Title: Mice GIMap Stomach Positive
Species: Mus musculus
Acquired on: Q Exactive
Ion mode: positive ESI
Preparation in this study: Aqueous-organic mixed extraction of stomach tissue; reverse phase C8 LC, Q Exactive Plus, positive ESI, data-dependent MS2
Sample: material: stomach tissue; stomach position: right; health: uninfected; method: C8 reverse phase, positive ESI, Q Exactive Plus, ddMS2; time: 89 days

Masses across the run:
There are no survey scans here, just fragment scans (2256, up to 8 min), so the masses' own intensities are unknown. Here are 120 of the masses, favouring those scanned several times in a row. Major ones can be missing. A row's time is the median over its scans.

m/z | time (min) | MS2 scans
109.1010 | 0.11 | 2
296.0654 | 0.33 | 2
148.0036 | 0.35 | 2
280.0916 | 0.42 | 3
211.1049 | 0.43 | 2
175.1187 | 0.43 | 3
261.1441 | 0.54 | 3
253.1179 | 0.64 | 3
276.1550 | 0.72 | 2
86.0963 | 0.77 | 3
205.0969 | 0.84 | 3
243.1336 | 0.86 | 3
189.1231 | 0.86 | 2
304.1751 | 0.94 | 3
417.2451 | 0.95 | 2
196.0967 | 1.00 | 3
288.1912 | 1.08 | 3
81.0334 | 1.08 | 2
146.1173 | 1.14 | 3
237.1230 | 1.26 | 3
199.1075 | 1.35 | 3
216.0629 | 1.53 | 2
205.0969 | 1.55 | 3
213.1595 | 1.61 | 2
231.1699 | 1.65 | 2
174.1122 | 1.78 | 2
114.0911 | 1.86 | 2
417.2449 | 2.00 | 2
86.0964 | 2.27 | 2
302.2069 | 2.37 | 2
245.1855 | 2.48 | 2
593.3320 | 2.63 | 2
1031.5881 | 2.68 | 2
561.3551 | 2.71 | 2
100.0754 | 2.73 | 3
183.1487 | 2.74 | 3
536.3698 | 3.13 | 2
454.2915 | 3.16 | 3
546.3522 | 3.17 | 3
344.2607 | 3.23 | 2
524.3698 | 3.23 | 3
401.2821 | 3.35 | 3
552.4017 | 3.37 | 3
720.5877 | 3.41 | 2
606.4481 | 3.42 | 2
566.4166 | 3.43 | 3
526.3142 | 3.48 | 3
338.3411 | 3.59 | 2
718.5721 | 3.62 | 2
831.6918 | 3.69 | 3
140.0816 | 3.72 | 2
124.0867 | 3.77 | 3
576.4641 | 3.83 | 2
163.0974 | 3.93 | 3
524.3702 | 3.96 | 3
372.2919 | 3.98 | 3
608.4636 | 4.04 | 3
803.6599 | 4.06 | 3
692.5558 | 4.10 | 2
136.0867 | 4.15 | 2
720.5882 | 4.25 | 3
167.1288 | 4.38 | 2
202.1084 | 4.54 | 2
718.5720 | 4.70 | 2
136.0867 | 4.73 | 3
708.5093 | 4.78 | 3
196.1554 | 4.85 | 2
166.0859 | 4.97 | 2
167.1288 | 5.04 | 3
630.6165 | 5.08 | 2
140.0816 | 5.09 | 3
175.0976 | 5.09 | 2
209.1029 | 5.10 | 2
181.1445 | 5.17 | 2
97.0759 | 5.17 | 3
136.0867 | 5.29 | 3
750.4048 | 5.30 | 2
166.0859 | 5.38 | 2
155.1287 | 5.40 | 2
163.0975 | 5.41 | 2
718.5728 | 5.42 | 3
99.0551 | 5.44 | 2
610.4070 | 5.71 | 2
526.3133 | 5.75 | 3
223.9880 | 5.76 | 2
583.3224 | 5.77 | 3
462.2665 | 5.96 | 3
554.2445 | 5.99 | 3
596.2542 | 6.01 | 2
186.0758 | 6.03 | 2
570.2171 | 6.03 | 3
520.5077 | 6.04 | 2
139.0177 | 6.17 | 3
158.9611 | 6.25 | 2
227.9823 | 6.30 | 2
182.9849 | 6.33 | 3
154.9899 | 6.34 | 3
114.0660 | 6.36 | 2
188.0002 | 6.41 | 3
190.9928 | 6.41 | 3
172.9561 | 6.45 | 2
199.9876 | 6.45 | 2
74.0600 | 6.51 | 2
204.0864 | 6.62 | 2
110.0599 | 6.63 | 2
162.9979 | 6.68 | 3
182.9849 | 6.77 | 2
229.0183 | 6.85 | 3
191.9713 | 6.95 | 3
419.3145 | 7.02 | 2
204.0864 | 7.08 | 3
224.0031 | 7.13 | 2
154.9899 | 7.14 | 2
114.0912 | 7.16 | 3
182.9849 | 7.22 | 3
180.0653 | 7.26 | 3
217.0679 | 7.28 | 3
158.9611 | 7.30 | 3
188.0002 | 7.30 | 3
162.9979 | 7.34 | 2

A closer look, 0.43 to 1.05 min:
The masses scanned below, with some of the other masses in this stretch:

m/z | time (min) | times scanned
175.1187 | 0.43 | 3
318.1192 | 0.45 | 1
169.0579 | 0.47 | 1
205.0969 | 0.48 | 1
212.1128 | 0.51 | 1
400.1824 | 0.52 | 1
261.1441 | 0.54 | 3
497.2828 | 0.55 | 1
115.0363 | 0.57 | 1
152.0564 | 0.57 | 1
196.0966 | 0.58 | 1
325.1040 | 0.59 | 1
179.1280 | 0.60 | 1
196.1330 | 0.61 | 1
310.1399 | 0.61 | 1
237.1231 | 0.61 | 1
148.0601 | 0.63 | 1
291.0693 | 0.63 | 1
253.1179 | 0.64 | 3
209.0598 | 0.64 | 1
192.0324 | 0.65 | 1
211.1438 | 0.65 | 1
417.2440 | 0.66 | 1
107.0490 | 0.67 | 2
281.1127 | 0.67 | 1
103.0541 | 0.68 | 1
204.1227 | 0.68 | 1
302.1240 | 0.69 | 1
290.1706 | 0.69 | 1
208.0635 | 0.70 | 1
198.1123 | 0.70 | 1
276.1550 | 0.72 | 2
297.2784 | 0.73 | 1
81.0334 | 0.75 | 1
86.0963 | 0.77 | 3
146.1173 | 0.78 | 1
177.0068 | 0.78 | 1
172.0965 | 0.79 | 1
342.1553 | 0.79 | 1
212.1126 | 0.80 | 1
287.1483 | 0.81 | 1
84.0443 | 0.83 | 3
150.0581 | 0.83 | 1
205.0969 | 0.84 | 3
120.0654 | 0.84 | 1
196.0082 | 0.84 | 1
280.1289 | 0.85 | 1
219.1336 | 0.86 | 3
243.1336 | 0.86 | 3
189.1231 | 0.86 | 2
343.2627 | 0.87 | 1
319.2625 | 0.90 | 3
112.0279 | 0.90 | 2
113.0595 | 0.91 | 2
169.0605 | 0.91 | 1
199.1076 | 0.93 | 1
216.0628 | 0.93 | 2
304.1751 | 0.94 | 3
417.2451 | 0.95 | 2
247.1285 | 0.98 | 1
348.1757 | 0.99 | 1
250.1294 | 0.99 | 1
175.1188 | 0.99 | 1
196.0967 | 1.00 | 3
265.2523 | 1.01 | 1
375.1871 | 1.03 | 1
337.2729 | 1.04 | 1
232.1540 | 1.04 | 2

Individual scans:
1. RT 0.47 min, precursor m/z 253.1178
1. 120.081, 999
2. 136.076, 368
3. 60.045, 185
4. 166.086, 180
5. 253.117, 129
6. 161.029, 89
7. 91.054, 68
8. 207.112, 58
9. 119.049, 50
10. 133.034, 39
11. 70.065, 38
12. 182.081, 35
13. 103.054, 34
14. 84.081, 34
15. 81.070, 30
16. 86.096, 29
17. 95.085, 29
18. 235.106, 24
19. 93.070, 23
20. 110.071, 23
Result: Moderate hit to Ser-phe, NC(CO)C(=O)NC(Cc1ccccc1)C(=O)O; C12H16N2O4 as [M+H]+. The formula is firmer than the structure. (Carboxylic acids and derivatives).
Fragment ions:
  60.045 = C2H6NO+
  70.065 = C4H8N+
  81.070 = C6H9+
  84.081 = C5H10N+
  86.096 = C5H12N+
  95.085 = C7H11+
  120.081 = C8H10N+
  136.076 = C8H10NO+
  166.086 = C9H12NO2+ (loss of C3H5NO2)
  207.112 = C11H15N2O2+ (loss of CH2O2)
  253.117 = C12H17N2O4+ (precursor)

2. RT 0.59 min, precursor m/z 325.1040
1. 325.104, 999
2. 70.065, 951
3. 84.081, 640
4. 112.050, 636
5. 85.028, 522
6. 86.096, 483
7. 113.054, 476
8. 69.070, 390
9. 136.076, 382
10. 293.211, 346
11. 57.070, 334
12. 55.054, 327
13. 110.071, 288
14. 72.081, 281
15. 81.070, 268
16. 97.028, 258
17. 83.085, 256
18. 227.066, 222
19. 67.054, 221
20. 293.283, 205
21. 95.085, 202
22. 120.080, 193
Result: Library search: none. Ranked ion formulas (unconfirmed): C15H13N6O3+ 0.12. By mass alone: 136.076 C8H10NO+, 120.080 C8H10N+, 112.050 C4H6N3O+, 110.071 C5H8N3+, 97.028 C5H5O2+, 95.085 C7H11+, 86.096 C5H12N+, 85.028 C4H5O2+, 84.081 C5H10N+, 83.085 C6H11+, 81.070 C6H9+, 72.081 C4H10N+, 70.065 C4H8N+, 69.070 C5H9+, 67.054 C5H7+, 57.070 C4H9+, 55.054 C4H7+.

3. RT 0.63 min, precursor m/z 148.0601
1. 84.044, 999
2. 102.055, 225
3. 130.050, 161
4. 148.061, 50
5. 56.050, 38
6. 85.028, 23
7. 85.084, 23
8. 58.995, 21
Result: C5H9NO4, seen as [M+H]+. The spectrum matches glutamic acid, NC(CCC(=O)O)C(=O)O (MSI level 2). (Organic acids and derivatives > Carboxylic acids and derivatives).
Fragment ions:
  56.050 = C3H6N+ (loss of C2H4O4)
  84.044 = C4H6NO+ (loss of CH2O2 + H2O)
  85.028 = C4H5O2+ (loss of CH5NO2)
  102.055 = C4H8NO2+ (loss of CH2O2)
  130.050 = C5H8NO3+ (loss of H2O)
  148.061 = C5H10NO4+ (precursor)

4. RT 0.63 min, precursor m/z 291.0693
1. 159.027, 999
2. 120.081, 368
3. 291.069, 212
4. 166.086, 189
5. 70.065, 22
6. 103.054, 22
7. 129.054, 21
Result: [M+Na]+ of C10H12N4O5, probably Inosine, O=c1nc[nH]c2c1ncn2C1OC(CO)C(O)C1O. Estimated probability 0.83. Class: Purine nucleosides.
Chance of each structure for C10H12N4O5 [M+Na]+:
  Inosine, O=c1nc[nH]c2c1ncn2C1OC(CO)C(O)C1O, p=0.83
  something else, p=0.17
Fragment ions:
  120.081 = C8H10N+
  159.027 = C5H4N4NaO+
  166.086 = C9H12NO2+
  291.069 = C10H12N4NaO5+ (precursor)

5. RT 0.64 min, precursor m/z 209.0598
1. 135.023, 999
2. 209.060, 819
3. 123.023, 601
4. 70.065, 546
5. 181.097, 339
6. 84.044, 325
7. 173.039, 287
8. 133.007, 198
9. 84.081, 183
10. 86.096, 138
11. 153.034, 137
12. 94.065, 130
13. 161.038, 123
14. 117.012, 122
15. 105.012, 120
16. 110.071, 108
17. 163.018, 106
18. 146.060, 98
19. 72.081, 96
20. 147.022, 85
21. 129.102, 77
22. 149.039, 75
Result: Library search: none. Formula: undetermined. Mass differences fit 2 H2O to 173.039, C2H6O to 163.018. By mass alone: 129.102 C6H13N2O+, 94.065 C6H8N+, 86.096 C5H12N+, 84.081 C5H10N+, 84.044 C4H6NO+, 72.081 C4H10N+, 70.065 C4H8N+.

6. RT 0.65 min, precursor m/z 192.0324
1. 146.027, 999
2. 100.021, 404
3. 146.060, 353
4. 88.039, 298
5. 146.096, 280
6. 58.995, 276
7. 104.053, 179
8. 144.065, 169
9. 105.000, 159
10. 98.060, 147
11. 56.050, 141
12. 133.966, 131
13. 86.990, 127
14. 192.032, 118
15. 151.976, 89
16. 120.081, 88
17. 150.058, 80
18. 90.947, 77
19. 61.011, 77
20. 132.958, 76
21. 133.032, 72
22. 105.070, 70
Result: Likely formula C6H9NO4S ([M+H]+, ion C6H10NO4S+). Estimated probability 0.82. Class: Carboxylic acids and derivatives.
Chance of each structure for C6H9NO4S [M+H]+:
  2-methyl-1,3-thiazolidine-2,4-dicarboxylic acid, CC1(C(=O)O)NC(C(=O)O)CS1, p=0.29
  2-(carboxymethyl)-1,3-thiazolidine-4-carboxylic acid, O=C(O)CC1NC(C(=O)O)CS1, p=0.16
  thiomorpholine-3,5-dicarboxylic acid, O=C(O)C1CSCC(C(=O)O)N1, p=0.09
  something else, p=0.46
Fragment ions:
  56.050 = C3H6N+
  58.995 = C2H3S+
  61.011 = C2H5S+
  86.990 = C3H3OS+
  88.039 = C3H6NO2+
  98.060 = C5H8NO+ (loss of CH2O3S)
  100.021 = C4H6NS+ (loss of C2H4O4)
  104.053 = C4H10NS+ (loss of C2O4)
  105.000 = C3H5O2S+ (loss of C3H5NO2)
  132.958 = C3HO4S+ (loss of C3H9N)
  133.032 = C5H9O2S+ (loss of CHNO2)
  144.065 = C6H10NO3+ (loss of OS)
  146.027 = C5H8NO2S+ (loss of CH2O2)
  192.032 = C6H10NO4S+ (precursor)

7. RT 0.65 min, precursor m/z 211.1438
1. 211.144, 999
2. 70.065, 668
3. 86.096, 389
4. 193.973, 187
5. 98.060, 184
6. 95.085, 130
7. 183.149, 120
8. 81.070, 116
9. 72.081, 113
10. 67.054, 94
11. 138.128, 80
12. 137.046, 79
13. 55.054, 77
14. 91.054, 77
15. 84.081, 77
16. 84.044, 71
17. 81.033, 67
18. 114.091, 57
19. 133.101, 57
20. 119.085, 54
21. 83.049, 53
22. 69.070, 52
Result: Likely Cyclo(proline-leucine), CC(C)CC1NC(=O)C2CCCN2C1=O or a close isomer (C11H18N2O2, [M+H]+). Estimated probability 0.87. Class: Carboxylic acids and derivatives.
Chance of each structure for C11H18N2O2 [M+H]+:
  Cyclo(proline-leucine), CC(C)CC1NC(=O)C2CCCN2C1=O, p=0.36
  something else, p=0.64
Fragment ions:
  55.054 = C4H7+
  67.054 = C5H7+
  69.070 = C5H9+
  70.065 = C4H8N+
  72.081 = C4H10N+
  81.033 = C5H5O+
  81.070 = C6H9+
  83.049 = C5H7O+
  84.044 = C4H6NO+
  84.081 = C5H10N+
  86.096 = C5H12N+
  91.054 = C7H7+
  95.085 = C7H11+
  98.060 = C5H8NO+
  114.091 = C6H12NO+ (loss of C5H7NO)
  119.085 = C9H11+ (loss of C2H8N2O2)
  133.101 = C10H13+ (loss of CH6N2O2)
  138.128 = C9H16N+ (loss of C2H3NO2)
  183.149 = C10H19N2O+ (loss of CO)
  211.144 = C11H19N2O2+ (precursor)

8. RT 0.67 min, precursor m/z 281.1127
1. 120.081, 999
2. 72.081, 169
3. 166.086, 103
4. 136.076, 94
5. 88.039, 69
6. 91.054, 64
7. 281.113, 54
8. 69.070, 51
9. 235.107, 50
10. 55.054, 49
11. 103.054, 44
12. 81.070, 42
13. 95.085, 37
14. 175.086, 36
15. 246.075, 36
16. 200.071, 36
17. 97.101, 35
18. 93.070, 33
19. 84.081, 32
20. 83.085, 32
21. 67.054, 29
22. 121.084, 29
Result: Likely Asp-Phe, NC(CC(=O)O)C(=O)NC(Cc1ccccc1)C(=O)O or a close isomer (C13H16N2O5, [M+H]+). Estimated probability 0.71. Class: Carboxylic acids and derivatives.
Fragment ions:
  55.054 = C4H7+
  69.070 = C5H9+
  72.081 = C4H10N+
  81.070 = C6H9+
  88.039 = C3H6NO2+
  91.054 = C7H7+
  103.054 = C8H7+
  120.081 = C8H10N+
  136.076 = C8H10NO+
  166.086 = C9H12NO2+
  235.107 = C12H15N2O3+ (loss of CH2O2)
  281.113 = C13H17N2O5+ (precursor)

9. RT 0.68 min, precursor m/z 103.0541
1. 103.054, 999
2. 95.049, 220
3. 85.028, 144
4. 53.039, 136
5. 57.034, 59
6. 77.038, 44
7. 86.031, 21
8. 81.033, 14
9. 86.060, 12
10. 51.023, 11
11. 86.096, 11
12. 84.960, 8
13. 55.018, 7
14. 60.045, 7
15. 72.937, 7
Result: Composition C8H7+; not identified further.

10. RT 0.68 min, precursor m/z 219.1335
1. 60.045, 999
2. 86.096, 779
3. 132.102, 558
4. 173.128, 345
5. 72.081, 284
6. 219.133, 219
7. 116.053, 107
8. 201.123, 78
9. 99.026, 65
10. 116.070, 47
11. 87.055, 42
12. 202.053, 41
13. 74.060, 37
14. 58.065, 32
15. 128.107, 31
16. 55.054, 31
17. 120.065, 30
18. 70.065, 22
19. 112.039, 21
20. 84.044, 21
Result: Likely formula C9H18N2O4 ([M+H]+, ion C9H19N2O4+). Estimated probability 0.99. Class: Carboxylic acids and derivatives.
Fragment ions:
  60.045 = C2H6NO+
  72.081 = C4H10N+
  86.096 = C5H12N+
  87.055 = C3H7N2O+
  116.070 = C5H10NO2+
  132.102 = C6H14NO2+ (loss of C3H5NO2)
  173.128 = C8H17N2O2+ (loss of CH2O2)
  201.123 = C9H17N2O3+ (loss of H2O)
  219.133 = C9H19N2O4+ (precursor)

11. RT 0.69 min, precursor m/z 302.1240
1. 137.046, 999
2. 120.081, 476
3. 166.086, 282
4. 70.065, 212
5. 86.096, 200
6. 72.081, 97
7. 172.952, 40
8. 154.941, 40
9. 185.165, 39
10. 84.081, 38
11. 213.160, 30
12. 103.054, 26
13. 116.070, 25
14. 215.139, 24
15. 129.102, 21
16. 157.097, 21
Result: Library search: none. Ranked ion formulas (unconfirmed): C14H16N5O3+ 0.56; C14H24NO2S2+ 0.17. The first would be C14H15N5O3 as [M+H]+. If C14H16N5O3+: assigned product ions: 166.086 C9H12NO2+, 137.046 C5H5N4O+, 120.081 C8H10N+, 72.081 C4H10N+, 70.065 C4H8N+.

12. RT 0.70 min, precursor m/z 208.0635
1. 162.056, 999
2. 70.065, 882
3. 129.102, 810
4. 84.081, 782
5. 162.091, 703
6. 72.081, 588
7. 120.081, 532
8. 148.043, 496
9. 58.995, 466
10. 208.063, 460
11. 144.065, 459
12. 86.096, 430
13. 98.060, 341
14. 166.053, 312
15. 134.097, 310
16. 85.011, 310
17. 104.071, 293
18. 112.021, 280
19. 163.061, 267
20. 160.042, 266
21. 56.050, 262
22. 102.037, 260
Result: Ion formula probably C7H14NO4S+. Estimated probability 0.61.
Chance of each structure for C7H13NO4S [M+H]+:
  S-(2-Hydroxyethyl)-N-acetyl-cysteine, CC(=O)NC(CSCCO)C(=O)O, p=0.16
  N-Acetylmethionine sulfoxide, CC(=O)NC(CCS(C)=O)C(=O)O, p=0.03
  something else, p=0.81
Fragment ions:
  56.050 = C3H6N+
  58.995 = C2H3S+
  70.065 = C4H8N+
  72.081 = C4H10N+
  84.081 = C5H10N+
  85.011 = C4H5S+
  86.096 = C5H12N+
  98.060 = C5H8NO+
  102.037 = C4H8NS+
  104.071 = C4H10NO2+
  112.021 = C5H6NS+
  144.065 = C6H10NO3+ (loss of CH4OS)
  148.043 = C5H10NO2S+ (loss of C2H4O2)
  160.042 = C6H10NO2S+ (loss of CH4O2)
  166.053 = C5H12NO3S+ (loss of C2H2O)
  208.063 = C7H14NO4S+ (precursor)

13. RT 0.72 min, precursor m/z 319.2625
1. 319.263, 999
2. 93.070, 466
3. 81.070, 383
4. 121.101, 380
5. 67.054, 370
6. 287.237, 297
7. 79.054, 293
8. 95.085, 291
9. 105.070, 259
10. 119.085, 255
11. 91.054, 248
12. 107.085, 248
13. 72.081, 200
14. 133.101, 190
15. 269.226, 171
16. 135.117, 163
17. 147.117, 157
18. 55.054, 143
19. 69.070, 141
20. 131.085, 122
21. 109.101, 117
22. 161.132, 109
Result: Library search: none. Formula: undetermined. Mass differences fit CH4O to 287.237. By mass alone: 161.132 C12H17+, 147.117 C11H15+, 135.117 C10H15+, 133.101 C10H13+, 131.085 C10H11+, 121.101 C9H13+, 119.085 C9H11+, 109.101 C8H13+, 107.085 C8H11+, 105.070 C8H9+, 95.085 C7H11+, 93.070 C7H9+, 91.054 C7H7+, 81.070 C6H9+, 79.054 C6H7+, 72.081 C4H10N+, 69.070 C5H9+, 67.054 C5H7+, 55.054 C4H7+.

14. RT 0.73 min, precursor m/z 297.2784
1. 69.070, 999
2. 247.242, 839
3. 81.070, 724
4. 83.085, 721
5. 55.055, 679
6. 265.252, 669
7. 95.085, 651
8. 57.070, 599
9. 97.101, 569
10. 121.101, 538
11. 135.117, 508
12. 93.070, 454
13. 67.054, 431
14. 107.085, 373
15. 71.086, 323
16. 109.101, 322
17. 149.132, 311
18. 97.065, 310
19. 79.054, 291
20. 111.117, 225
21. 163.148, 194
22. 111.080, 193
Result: Tentatively the lipid FA 18:1 methyl ester (C19H36O2, [M+H]+). Estimated probability 0.65.
Fragment ions:
  55.055 = C4H7+
  57.070 = C4H9+
  67.054 = C5H7+
  69.070 = C5H9+
  71.086 = C5H11+
  79.054 = C6H7+
  81.070 = C6H9+
  83.085 = C6H11+
  93.070 = C7H9+
  95.085 = C7H11+
  97.065 = C6H9O+
  97.101 = C7H13+
  107.085 = C8H11+
  109.101 = C8H13+
  111.080 = C7H11O+
  111.117 = C8H15+
  121.101 = C9H13+
  135.117 = C10H15+
  149.132 = C11H17+
  163.148 = C12H19+
  247.242 = C18H31+
  265.252 = C18H33O+ (loss of CH4O)

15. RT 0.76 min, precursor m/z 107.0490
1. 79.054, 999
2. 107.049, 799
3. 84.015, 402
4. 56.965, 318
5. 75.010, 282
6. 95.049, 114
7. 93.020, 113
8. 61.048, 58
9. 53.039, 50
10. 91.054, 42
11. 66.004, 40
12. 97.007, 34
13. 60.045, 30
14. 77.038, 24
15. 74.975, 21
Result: Composition C7H7O+; not identified further.

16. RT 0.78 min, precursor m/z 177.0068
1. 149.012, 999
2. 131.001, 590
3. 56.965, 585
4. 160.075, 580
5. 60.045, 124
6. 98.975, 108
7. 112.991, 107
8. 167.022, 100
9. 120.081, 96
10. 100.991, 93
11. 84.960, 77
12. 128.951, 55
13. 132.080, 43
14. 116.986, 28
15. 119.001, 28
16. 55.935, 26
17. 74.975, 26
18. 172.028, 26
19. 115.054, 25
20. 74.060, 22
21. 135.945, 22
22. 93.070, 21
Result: Likely calcium adduct ion: CaC4H9O5+. Estimated probability 0.95.

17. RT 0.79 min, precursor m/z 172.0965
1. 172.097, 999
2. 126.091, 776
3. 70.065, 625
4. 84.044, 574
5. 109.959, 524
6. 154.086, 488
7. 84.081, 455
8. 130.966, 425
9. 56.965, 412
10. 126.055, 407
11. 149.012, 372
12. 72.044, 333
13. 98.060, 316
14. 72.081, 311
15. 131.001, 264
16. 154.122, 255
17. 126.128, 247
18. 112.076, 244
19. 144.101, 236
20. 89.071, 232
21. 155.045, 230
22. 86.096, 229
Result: Ion formula probably C8H14NO3+. Estimated probability 0.69.
Fragment ions:
  70.065 = C4H8N+
  72.044 = C3H6NO+
  72.081 = C4H10N+
  84.044 = C4H6NO+ (loss of C4H8O2)
  84.081 = C5H10N+ (loss of C3H4O3)
  86.096 = C5H12N+ (loss of C3H2O3)
  98.060 = C5H8NO+ (loss of C3H6O2)
  112.076 = C6H10NO+ (loss of C2H4O2)
  126.055 = C6H8NO2+ (loss of C2H6O)
  126.091 = C7H12NO+ (loss of CH2O2)
  144.101 = C7H14NO2+ (loss of CO)
  154.086 = C8H12NO2+ (loss of H2O)
  172.097 = C8H14NO3+ (precursor)

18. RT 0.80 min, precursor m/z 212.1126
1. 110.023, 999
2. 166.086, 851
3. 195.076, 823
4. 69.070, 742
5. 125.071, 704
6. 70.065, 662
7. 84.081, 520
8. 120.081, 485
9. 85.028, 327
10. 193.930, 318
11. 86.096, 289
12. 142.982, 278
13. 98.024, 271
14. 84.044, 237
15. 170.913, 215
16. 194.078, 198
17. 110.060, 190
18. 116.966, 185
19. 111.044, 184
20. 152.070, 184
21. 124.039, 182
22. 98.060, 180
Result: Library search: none. Formula: undetermined. By mass alone: 125.071 C6H9N2O+.

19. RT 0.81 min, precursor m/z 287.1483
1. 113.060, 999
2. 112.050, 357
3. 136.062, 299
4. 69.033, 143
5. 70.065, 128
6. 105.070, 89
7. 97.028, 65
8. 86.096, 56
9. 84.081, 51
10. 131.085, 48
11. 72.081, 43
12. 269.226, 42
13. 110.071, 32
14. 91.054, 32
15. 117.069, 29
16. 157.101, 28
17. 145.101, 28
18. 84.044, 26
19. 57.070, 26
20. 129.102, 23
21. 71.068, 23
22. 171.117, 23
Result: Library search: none. Formula: undetermined. By mass alone: 136.062 C5H6N5+, 113.060 C6H9O2+, 112.050 C4H6N3O+, 105.070 C8H9+, 97.028 C5H5O2+, 86.096 C5H12N+, 84.081 C5H10N+, 70.065 C4H8N+, 69.033 C4H5O+.

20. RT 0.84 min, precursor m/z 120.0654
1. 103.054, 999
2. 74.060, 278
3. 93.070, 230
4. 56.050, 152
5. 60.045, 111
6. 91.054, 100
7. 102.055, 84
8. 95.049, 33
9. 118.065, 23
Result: Composition C4H10NO3+; not identified further. May be an in-source fragment.

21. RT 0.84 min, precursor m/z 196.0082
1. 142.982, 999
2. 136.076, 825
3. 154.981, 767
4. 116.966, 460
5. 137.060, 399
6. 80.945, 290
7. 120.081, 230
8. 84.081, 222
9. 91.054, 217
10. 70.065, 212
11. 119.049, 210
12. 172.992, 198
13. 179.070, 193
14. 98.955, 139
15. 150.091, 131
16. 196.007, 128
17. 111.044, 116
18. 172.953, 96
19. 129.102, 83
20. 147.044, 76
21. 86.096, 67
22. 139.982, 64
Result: Likely metal adduct ion. Estimated probability 0.66.

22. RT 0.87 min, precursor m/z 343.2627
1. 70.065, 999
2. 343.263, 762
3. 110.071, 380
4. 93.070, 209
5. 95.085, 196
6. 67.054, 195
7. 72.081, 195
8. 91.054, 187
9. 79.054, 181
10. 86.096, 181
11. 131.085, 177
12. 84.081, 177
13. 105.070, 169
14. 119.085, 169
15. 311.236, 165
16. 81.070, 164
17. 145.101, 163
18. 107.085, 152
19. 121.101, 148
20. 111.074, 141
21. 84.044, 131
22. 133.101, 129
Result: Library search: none. Formula: undetermined. Mass differences fit CH4O to 311.236. By mass alone: 145.101 C11H13+, 133.101 C10H13+, 131.085 C10H11+, 121.101 C9H13+, 119.085 C9H11+, 110.071 C5H8N3+, 107.085 C8H11+, 105.070 C8H9+, 95.085 C7H11+, 93.070 C7H9+, 91.054 C7H7+, 86.096 C5H12N+, 84.081 C5H10N+, 84.044 C4H6NO+, 81.070 C6H9+, 79.054 C6H7+, 72.081 C4H10N+, 70.065 C4H8N+, 67.054 C5H7+.

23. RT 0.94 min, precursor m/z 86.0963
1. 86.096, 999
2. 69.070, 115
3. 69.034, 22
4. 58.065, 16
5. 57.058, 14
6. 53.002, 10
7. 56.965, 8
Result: Likely formula C5H11N ([M+H]+, ion C5H12N+). Estimated probability 0.79.
Chance of each structure for C5H11N [M+H]+:
  pentan-2-imine, CCCC(C)=N, p=0.07
  Piperidine, C1CCNCC1, p=0.07
  something else, p=0.86
Fragment ions:
  58.065 = C3H8N+ (loss of C2H4)
  69.070 = C5H9+ (loss of NH3)
  86.096 = C5H12N+ (precursor)

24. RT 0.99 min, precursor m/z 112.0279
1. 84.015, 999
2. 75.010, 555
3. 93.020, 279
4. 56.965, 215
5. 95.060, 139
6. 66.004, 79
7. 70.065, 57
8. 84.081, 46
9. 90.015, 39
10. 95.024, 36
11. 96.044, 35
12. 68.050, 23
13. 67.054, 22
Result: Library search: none. Formula: undetermined.

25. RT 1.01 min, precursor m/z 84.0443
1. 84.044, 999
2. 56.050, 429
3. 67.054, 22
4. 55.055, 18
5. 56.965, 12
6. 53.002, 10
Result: Likely formula C4H5NO ([M+H]+, ion C4H6NO+). Estimated probability 0.80.
Fragment ions:
  56.050 = C3H6N+ (loss of CO)
  84.044 = C4H6NO+ (precursor)

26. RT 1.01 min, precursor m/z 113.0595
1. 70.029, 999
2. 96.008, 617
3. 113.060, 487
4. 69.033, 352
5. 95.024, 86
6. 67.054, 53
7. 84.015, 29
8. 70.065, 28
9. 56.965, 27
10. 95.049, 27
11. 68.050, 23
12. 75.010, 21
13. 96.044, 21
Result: Likely formula C6H8O2 ([M+H]+, ion C6H9O2+).

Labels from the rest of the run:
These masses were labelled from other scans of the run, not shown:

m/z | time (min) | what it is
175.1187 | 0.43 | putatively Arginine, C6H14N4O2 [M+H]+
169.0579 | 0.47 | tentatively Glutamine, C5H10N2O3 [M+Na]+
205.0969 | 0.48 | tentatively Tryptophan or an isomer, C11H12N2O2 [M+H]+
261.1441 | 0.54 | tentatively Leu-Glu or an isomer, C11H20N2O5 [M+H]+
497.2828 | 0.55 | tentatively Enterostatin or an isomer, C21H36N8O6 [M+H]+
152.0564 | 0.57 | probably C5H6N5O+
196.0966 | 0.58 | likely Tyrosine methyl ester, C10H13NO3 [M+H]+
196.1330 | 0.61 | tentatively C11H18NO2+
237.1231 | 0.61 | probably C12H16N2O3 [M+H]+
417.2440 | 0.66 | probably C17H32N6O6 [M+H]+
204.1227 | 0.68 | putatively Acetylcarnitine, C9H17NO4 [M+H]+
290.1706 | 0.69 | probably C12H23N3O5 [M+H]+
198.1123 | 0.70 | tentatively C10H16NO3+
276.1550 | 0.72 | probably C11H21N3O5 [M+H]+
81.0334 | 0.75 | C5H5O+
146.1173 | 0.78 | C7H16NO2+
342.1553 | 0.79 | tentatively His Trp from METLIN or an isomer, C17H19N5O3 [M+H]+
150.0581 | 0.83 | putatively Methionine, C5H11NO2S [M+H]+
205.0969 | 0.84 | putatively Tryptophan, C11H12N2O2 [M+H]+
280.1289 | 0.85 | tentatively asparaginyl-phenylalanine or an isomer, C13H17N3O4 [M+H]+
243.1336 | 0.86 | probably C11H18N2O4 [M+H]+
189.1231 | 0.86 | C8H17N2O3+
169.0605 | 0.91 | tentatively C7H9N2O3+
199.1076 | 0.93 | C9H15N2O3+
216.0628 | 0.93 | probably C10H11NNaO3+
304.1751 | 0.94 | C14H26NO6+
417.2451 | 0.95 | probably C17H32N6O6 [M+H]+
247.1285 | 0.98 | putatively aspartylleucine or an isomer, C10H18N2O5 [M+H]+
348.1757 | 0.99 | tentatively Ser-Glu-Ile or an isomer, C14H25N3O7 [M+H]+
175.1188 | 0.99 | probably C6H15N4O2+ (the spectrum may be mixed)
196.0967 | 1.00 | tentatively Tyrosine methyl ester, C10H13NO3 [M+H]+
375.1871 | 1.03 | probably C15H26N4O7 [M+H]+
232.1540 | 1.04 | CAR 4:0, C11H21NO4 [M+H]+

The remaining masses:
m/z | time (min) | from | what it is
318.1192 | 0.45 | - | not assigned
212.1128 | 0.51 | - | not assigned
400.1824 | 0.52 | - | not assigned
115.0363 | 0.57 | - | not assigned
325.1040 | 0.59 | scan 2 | not assigned
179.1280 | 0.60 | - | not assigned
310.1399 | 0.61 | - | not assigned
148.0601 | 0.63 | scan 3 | putatively glutamic acid, C5H9NO4 [M+H]+
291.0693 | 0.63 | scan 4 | likely Inosine, C10H12N4O5 [M+Na]+
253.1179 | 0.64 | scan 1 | tentatively Ser-phe or an isomer, C12H16N2O4 [M+H]+
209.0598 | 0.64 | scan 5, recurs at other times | not assigned (perhaps background, or a peak's tail)
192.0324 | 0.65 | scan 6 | probably C6H9NO4S [M+H]+
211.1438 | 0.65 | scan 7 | likely Cyclo(proline-leucine) or an isomer, C11H18N2O2 [M+H]+
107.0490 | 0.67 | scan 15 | probably C7H7O+
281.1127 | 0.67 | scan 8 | likely Asp-Phe or an isomer, C13H16N2O5 [M+H]+
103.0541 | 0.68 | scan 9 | probably C8H7+
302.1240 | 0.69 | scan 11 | not assigned
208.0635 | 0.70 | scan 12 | tentatively C7H14NO4S+
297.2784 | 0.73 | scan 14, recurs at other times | tentatively FA 18:1 methyl ester, C19H36O2 [M+H]+ (perhaps background, or a peak's tail)
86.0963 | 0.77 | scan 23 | probably C5H11N [M+H]+
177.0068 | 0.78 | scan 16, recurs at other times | probably a calcium adduct ion (perhaps background, or a peak's tail)
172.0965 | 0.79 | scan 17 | tentatively C8H14NO3+
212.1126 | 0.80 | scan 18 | not assigned
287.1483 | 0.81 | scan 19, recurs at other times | not assigned (perhaps background, or a peak's tail)
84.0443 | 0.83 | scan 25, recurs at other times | probably C4H5NO [M+H]+ (perhaps background, or a peak's tail)
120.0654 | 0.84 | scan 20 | probably C4H10NO3+
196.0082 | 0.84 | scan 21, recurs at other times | probably a metal adduct ion (perhaps background, or a peak's tail)
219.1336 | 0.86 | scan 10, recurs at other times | probably C9H18N2O4 [M+H]+ (perhaps background, or a peak's tail)
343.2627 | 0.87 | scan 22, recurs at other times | not assigned (perhaps background, or a peak's tail)
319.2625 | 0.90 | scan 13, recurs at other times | not assigned (perhaps background, or a peak's tail)
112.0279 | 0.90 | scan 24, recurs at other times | not assigned (perhaps background, or a peak's tail)
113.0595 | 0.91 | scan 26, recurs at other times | probably C6H8O2 [M+H]+ (perhaps background, or a peak's tail)
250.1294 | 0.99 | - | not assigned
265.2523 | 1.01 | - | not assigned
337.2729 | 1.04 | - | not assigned